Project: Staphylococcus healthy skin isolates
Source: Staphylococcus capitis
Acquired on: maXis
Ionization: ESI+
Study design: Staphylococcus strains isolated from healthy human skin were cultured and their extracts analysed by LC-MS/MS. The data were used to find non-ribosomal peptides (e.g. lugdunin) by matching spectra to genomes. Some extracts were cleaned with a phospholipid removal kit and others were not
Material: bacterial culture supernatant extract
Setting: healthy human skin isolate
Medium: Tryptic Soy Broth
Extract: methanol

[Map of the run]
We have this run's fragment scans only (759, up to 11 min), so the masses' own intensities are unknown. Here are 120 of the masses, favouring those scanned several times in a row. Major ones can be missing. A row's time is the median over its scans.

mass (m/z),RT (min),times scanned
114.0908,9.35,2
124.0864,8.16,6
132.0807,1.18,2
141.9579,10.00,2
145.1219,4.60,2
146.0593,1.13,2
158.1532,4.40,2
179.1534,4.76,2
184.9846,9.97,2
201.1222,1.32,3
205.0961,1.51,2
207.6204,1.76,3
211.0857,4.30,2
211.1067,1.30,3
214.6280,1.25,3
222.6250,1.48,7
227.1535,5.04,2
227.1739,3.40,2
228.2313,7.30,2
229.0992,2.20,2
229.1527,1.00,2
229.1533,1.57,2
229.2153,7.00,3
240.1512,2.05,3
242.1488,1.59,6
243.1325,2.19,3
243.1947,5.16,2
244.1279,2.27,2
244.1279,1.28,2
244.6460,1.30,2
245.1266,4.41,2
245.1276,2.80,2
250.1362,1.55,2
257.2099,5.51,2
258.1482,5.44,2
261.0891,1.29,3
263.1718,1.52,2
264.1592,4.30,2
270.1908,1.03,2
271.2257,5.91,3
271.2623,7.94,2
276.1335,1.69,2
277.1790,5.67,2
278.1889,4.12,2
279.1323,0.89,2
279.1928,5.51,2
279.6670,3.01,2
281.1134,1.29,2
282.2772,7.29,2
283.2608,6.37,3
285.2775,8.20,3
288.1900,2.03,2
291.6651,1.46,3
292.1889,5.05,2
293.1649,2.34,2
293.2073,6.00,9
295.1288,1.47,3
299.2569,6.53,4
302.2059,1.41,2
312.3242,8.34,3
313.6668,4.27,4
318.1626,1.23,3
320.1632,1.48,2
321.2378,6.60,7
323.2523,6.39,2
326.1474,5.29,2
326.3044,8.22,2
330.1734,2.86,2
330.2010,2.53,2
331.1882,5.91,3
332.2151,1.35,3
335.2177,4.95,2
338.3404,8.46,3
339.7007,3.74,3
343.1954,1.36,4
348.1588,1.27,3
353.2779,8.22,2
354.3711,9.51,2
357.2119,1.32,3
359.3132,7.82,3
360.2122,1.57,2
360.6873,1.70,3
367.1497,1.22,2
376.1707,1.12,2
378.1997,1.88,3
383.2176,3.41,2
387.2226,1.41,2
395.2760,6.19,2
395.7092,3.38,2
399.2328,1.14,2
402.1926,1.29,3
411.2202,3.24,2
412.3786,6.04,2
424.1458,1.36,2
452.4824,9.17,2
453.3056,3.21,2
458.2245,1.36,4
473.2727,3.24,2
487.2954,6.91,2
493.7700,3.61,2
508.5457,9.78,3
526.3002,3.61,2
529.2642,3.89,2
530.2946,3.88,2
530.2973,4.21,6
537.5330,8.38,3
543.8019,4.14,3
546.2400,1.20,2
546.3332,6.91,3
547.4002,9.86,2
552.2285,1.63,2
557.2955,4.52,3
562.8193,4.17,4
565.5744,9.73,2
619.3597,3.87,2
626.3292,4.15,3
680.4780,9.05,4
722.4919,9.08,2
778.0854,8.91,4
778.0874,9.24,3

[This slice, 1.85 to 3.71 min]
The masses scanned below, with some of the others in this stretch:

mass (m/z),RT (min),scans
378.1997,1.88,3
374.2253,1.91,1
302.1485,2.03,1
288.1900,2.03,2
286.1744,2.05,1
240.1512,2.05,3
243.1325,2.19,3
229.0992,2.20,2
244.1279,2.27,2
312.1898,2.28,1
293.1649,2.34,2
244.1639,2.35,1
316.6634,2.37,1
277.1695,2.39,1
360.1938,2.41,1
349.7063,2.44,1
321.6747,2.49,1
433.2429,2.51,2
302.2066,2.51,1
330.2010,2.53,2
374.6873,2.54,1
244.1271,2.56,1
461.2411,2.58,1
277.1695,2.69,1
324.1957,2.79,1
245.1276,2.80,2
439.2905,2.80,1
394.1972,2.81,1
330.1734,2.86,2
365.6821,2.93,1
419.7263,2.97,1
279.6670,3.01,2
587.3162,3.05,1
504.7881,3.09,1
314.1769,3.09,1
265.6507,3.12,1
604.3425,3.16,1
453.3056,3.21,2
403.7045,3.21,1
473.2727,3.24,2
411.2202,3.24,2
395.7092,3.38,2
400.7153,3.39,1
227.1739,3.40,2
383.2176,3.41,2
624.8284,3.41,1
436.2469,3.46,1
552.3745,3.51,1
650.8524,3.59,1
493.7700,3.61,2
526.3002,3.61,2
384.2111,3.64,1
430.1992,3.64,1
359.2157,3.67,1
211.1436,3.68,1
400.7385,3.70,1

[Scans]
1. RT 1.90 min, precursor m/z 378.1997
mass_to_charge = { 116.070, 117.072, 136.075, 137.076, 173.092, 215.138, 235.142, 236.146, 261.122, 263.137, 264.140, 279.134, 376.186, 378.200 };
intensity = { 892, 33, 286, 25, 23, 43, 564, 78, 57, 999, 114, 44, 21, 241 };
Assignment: [M+H]+ of C19H27N3O5; a weak lead is Val-Tyr-Pro, CC(C)C(N)C(=O)NC(Cc1ccc(O)cc1)C(=O)N1CCCC1C(=O)O or something close to it.
Assigned peaks:
- 116.070 = C5H10NO2+
- 136.075 = C8H10NO+
- 215.138 = C10H19N2O3+
- 235.142 = C13H19N2O2+
- 261.122 = C14H17N2O3+
- 263.137 = C14H19N2O3+
- 279.134 = C14H19N2O4+
- 378.200 = C19H28N3O5+ (precursor)
Possible structures for C19H27N3O5 [M+H]+ (probability):
- Val-Tyr-Pro, CC(C)C(N)C(=O)NC(Cc1ccc(O)cc1)C(=O)N1CCCC1C(=O)O (13%)
- Tyr-Val-Pro, CC(C)C(NC(=O)C(N)Cc1ccc(O)cc1)C(=O)N1CCCC1C(=O)O (4%)
- something else (83%)

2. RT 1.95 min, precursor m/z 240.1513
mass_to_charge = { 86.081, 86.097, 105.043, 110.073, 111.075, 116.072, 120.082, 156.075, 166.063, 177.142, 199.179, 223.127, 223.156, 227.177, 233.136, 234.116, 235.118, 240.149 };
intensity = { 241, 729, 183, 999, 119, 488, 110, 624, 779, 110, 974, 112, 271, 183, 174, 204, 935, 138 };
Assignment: Fragments with one fitting formula: 86.097 C5H12N+. Commonly read as 86.097 (leucine or isoleucine immonium), though other structures fit.

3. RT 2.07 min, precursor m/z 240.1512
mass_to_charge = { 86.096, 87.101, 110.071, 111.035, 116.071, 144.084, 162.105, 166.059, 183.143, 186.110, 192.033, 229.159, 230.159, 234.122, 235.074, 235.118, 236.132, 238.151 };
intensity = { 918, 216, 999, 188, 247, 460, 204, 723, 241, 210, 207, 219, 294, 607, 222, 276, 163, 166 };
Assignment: Neutral losses: C6H6 to 162.105. Fragments with one fitting formula: 86.096 C5H12N+. Commonly read as 86.096 (leucine or isoleucine immonium), though other structures fit.

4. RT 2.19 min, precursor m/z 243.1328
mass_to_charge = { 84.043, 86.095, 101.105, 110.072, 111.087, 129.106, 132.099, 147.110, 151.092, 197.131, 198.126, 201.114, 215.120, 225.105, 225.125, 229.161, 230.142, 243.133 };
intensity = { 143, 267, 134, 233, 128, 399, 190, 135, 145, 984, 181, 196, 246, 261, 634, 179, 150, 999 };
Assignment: Ion C11H19N2O4+, likely [M+H]+ of C11H18N2O4; structure open. Some main peaks are unassigned, so the spectrum may be mixed.

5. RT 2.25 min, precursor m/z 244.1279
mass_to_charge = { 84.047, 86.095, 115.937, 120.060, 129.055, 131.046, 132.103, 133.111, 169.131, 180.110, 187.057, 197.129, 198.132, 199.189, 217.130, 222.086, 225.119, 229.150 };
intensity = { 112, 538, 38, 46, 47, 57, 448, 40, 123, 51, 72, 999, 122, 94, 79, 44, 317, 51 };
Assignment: Ion formula C10H18N3O4+; adduct and structure open.

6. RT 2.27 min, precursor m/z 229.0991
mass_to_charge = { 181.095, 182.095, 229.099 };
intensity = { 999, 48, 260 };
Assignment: Ion C10H17N2O2S+, likely [M+H]+ of C10H16N2O2S; structure open. A better scan would help confirm this.
Assigned peaks:
- 181.095 = C9H13N2O2+
- 229.099 = C10H17N2O2S+ (precursor)
Possible structures for C10H16N2O2S [M+H]+ (probability):
- cyclo(methionylpropyl), CSCCC1NC(=O)C2CCCN2C1=O (31%)
- something else (69%)

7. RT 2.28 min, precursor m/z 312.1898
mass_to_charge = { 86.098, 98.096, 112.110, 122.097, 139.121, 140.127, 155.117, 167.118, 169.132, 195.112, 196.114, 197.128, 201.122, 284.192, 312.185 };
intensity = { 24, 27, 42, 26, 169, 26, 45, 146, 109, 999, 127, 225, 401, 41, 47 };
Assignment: Formula candidates: C15H26N3O4+ 0.30.

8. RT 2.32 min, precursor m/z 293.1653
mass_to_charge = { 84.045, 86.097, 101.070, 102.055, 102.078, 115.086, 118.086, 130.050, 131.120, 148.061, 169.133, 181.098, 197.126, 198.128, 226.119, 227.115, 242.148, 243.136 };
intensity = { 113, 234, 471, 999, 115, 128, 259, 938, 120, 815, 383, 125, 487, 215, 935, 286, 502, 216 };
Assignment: Fragments with one fitting formula: 131.120 C6H15N2O+, 118.086 C5H12NO2+, 115.086 C5H11N2O+, 102.055 C4H8NO2+, 101.070 C4H9N2O+, 86.097 C5H12N+, 84.045 C4H6NO+. Commonly read as 86.097 (leucine or isoleucine immonium), though other structures fit.

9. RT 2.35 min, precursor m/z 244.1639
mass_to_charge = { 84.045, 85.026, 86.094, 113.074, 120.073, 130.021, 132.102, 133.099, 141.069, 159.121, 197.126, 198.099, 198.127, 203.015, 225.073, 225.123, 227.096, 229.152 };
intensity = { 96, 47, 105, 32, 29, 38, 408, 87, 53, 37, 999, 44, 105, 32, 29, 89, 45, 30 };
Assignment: Fragments with one fitting formula: 84.045 C4H6NO+. Formula candidates: C11H22N3O3+ 0.16.

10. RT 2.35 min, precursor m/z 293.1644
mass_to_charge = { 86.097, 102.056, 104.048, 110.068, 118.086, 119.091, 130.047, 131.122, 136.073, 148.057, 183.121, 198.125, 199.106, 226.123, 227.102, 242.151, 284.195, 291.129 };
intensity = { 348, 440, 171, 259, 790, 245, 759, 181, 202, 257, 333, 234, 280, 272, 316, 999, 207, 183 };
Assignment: Fragments with one fitting formula: 118.086 C5H12NO2+, 102.056 C4H8NO2+, 86.097 C5H12N+. Commonly read as 86.097 (leucine or isoleucine immonium), though other structures fit.

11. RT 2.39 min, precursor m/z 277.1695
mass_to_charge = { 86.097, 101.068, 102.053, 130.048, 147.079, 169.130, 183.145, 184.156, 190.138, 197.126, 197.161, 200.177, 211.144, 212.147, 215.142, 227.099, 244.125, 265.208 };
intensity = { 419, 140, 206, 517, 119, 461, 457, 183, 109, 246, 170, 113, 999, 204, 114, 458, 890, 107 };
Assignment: Fragments with one fitting formula: 102.053 C4H8NO2+, 86.097 C5H12N+. Commonly read as 86.097 (leucine or isoleucine immonium), though other structures fit.

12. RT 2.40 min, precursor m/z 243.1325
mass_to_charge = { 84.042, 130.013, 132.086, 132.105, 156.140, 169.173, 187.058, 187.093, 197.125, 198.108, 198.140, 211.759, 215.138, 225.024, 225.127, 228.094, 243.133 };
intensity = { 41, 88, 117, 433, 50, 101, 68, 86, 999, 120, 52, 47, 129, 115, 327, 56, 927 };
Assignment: Ion formula C11H19N2O4+; adduct and structure open. A better scan would help confirm this.

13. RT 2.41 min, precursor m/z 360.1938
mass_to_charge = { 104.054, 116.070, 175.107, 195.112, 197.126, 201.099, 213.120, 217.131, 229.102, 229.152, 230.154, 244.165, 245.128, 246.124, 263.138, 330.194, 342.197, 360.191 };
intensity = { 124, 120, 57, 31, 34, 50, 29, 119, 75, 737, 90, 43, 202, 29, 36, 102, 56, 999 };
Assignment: [M+H]+ of C19H25N3O4; a weak lead is Pro-Phe-Pro, O=C(NC(Cc1ccccc1)C(=O)N1CCCC1C(=O)O)C1CCCN1 or something close to it. A better scan would help confirm this.
Assigned peaks:
- 116.070 = C5H10NO2+
- 175.107 = C7H15N2O3+
- 195.112 = C10H15N2O2+
- 197.126 = C10H17N2O2+
- 229.102 = C18H13+
- 229.152 = C11H21N2O3+
- 244.165 = C11H22N3O3+
- 245.128 = C14H17N2O2+
- 263.138 = C14H19N2O3+
- 360.191 = C19H26N3O4+ (precursor)

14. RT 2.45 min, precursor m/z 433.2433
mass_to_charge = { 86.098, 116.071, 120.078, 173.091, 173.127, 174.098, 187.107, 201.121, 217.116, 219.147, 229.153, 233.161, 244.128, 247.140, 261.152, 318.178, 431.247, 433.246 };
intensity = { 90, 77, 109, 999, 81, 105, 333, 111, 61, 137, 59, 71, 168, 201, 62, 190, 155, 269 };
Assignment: [M+H]+ of C22H32N4O5; a weak lead is CC(NC(=O)C(NC(=O)C(N)Cc1ccccc1)C(C)C)C(=O)N1CCCC1C(=O)O or something close to it.
Assigned peaks:
- 86.098 = C5H12N+
- 116.071 = C5H10NO2+
- 173.091 = C7H13N2O3+
- 173.127 = C8H17N2O2+
- 187.107 = C8H15N2O3+
- 201.121 = C9H17N2O3+
- 217.116 = C9H17N2O4+
- 229.153 = C11H21N2O3+
- 233.161 = C9H21N4O3+
- 244.128 = C10H18N3O4+
- 247.140 = C9H19N4O4+
- 318.178 = C17H24N3O3+
- 433.246 = C22H33N4O5+ (precursor)
Possible structures for C22H32N4O5 [M+H]+ (probability):
- CC(NC(=O)C(NC(=O)C(N)Cc1ccccc1)C(C)C)C(=O)N1CCCC1C(=O)O (38%)
- something else (62%)

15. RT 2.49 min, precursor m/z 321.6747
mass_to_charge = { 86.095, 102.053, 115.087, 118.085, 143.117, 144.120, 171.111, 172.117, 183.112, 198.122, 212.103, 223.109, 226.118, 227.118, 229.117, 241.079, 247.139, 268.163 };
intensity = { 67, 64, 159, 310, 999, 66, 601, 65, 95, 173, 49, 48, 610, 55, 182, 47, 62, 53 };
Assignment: Fragments with one fitting formula: 118.085 C5H12NO2+, 115.087 C5H11N2O+, 86.095 C5H12N+.

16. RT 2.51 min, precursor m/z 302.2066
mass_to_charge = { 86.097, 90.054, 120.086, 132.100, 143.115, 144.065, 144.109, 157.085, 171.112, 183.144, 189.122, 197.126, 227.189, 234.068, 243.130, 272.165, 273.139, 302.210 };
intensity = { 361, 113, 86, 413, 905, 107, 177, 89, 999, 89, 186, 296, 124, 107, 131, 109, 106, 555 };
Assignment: Ion C14H28N3O4+, likely [M+H]+ of C14H27N3O4; structure open. A better scan would help confirm this.
Assigned peaks:
- 86.097 = C5H12N+
- 90.054 = C3H8NO2+
- 132.100 = C6H14NO2+
- 144.065 = C6H10NO3+
- 157.085 = C8H13O3+
- 171.112 = C8H15N2O2+
- 189.122 = C8H17N2O3+
- 302.210 = C14H28N3O4+ (precursor)
Possible structures for C14H27N3O4 [M+H]+ (probability):
- Gly-Leu-Ile, CCC(C)C(NC(=O)C(CC(C)C)NC(=O)CN)C(=O)O (6%)
- Gly-Leu-Leu, CC(C)CC(NC(=O)C(CC(C)C)NC(=O)CN)C(=O)O (5%)
- CC(C)CC(N)C(=O)NCC(=O)NC(CC(C)C)C(=O)O (4%)
- Gly-Ile-Leu, CCC(C)C(NC(=O)CN)C(=O)NC(CC(C)C)C(=O)O (4%)
- Gly-Ile-Ile, CCC(C)C(NC(=O)C(NC(=O)CN)C(C)CC)C(=O)O (4%)
- something else (77%)

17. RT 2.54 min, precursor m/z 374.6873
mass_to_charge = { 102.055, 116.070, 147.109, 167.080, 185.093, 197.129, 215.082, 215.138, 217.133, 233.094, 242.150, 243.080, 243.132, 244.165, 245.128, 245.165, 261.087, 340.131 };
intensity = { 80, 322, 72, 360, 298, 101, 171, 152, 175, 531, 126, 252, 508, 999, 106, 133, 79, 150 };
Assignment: Fragments with one fitting formula: 116.070 C5H10NO2+, 102.055 C4H8NO2+.

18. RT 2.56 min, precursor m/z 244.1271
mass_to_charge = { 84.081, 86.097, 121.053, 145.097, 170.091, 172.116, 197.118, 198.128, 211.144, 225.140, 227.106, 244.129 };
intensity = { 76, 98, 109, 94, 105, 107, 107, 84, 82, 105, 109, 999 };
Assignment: Tentative composition C10H18N3O4+. A better scan would help confirm this.
Assigned peaks:
- 84.081 = C5H10N+
- 86.097 = C5H12N+
- 145.097 = C6H13N2O2+
- 170.091 = C7H12N3O2+
- 244.129 = C10H18N3O4+ (precursor)

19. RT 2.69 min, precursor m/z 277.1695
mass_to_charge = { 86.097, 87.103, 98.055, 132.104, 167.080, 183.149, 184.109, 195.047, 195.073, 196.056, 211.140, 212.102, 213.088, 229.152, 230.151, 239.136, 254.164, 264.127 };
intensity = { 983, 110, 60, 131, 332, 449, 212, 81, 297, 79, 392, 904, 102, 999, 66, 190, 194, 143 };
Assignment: Fragments with one fitting formula: 132.104 C6H14NO2+, 86.097 C5H12N+. Commonly read as 86.097 (leucine or isoleucine immonium), though other structures fit.

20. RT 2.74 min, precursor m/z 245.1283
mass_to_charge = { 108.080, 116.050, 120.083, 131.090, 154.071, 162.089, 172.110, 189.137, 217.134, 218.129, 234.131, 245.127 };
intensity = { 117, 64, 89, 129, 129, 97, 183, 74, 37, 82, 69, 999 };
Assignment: [M+H]+ of C14H16N2O2; a weak lead is cyclo(L-Phe-D-Pro), O=C1NC(Cc2ccccc2)C(=O)N2CCCC12 or something close to it.

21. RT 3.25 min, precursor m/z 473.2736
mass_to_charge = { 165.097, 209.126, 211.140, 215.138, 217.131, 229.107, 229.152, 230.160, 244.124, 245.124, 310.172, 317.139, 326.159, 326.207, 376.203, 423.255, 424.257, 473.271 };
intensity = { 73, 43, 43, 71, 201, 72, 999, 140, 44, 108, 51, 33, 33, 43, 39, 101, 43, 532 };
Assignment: Ion C25H37N4O5+, likely [M+H]+ of C25H36N4O5; structure open. Class: Polypeptides. A better scan would help confirm this.
Assigned peaks:
- 165.097 = C4H13N4O3+
- 211.140 = C6H19N4O4+
- 215.138 = C10H19N2O3+
- 229.152 = C11H21N2O3+
- 245.124 = C9H17N4O4+
- 423.255 = C21H35N4O5+
- 473.271 = C25H37N4O5+ (precursor)
Possible structures for C25H36N4O5 [M+H]+ (probability):
- CCC(C)C(NC(=O)C1CCCN1C(=O)C(Cc1ccccc1)NC(=O)C1CCCN1)C(=O)O (in silico) (17%)
- CC(C)CC(NC(=O)C1CCCN1C(=O)C(Cc1ccccc1)NC(=O)C1CCCN1)C(=O)O (in silico) (3%)
- something else (80%)

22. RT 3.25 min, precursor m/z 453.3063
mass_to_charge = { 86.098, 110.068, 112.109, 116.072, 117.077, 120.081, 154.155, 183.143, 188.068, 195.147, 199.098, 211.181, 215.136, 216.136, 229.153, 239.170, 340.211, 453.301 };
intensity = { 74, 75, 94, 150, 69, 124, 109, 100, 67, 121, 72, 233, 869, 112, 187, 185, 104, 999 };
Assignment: Tentative composition C23H41N4O5+. A better scan would help confirm this.

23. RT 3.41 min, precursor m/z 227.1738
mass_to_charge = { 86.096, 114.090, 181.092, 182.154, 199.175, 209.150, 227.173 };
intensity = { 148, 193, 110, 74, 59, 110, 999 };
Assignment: Tentative composition C12H23N2O2+. Class: Carboxylic acids and derivatives.
Assigned peaks:
- 86.096 = C5H12N+
- 114.090 = C6H12NO+
- 182.154 = C11H20NO+
- 227.173 = C12H23N2O2+ (precursor)

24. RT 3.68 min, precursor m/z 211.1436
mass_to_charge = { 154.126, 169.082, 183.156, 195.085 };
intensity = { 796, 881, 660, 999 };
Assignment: Ion formula C11H19N2O2+; adduct and structure open. A better scan would help confirm this.

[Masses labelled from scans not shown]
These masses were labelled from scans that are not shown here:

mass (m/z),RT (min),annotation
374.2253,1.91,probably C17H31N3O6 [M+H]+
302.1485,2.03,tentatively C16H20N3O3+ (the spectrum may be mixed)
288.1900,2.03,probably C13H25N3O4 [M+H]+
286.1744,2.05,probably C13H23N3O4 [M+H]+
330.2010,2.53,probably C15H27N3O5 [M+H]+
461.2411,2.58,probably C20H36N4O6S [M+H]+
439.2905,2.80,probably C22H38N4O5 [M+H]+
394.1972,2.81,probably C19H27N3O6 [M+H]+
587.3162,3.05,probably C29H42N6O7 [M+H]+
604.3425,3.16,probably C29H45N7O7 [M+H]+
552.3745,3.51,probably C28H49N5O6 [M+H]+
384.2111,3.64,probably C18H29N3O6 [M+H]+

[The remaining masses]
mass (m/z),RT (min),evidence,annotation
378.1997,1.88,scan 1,"tentatively Val-Tyr-Pro or an isomer, C19H27N3O5 [M+H]+"
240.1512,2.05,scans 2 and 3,unknown
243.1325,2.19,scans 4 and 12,probably C11H18N2O4 [M+H]+ (the spectrum may be mixed)
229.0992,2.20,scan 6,probably C10H16N2O2S [M+H]+
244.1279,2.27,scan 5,probably C10H18N3O4+
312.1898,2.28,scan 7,unknown
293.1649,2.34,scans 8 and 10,unknown
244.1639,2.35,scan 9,unknown
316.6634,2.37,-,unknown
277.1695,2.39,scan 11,unknown
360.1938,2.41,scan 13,"tentatively Pro-Phe-Pro or an isomer, C19H25N3O4 [M+H]+"
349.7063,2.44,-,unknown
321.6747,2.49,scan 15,unknown
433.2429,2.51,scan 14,"tentatively CC(NC(=O)C(NC(=O)C(N)Cc1ccccc1)C(C)C)C(=O)N1CCCC1C(=O)O or an isomer, C22H32N4O5 [M+H]+"
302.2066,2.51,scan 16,probably C14H27N3O4 [M+H]+
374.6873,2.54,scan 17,unknown
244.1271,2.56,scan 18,tentatively C10H18N3O4+
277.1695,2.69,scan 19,unknown
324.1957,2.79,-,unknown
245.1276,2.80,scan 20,"tentatively cyclo(L-Phe-D-Pro) or an isomer, C14H16N2O2 [M+H]+"
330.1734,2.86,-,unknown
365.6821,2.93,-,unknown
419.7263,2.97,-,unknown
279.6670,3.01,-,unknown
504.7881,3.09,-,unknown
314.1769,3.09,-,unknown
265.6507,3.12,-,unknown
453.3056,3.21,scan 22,tentatively C23H41N4O5+
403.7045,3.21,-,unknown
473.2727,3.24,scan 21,probably C25H36N4O5 [M+H]+
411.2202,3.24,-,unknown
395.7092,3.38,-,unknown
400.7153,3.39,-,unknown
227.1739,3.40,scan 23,tentatively C12H23N2O2+
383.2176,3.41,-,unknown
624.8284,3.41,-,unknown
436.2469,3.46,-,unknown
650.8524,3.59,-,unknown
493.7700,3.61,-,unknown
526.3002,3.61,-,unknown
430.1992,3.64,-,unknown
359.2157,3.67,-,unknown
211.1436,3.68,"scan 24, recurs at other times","probably C11H19N2O2+ (perhaps background, or a peak's tail)"
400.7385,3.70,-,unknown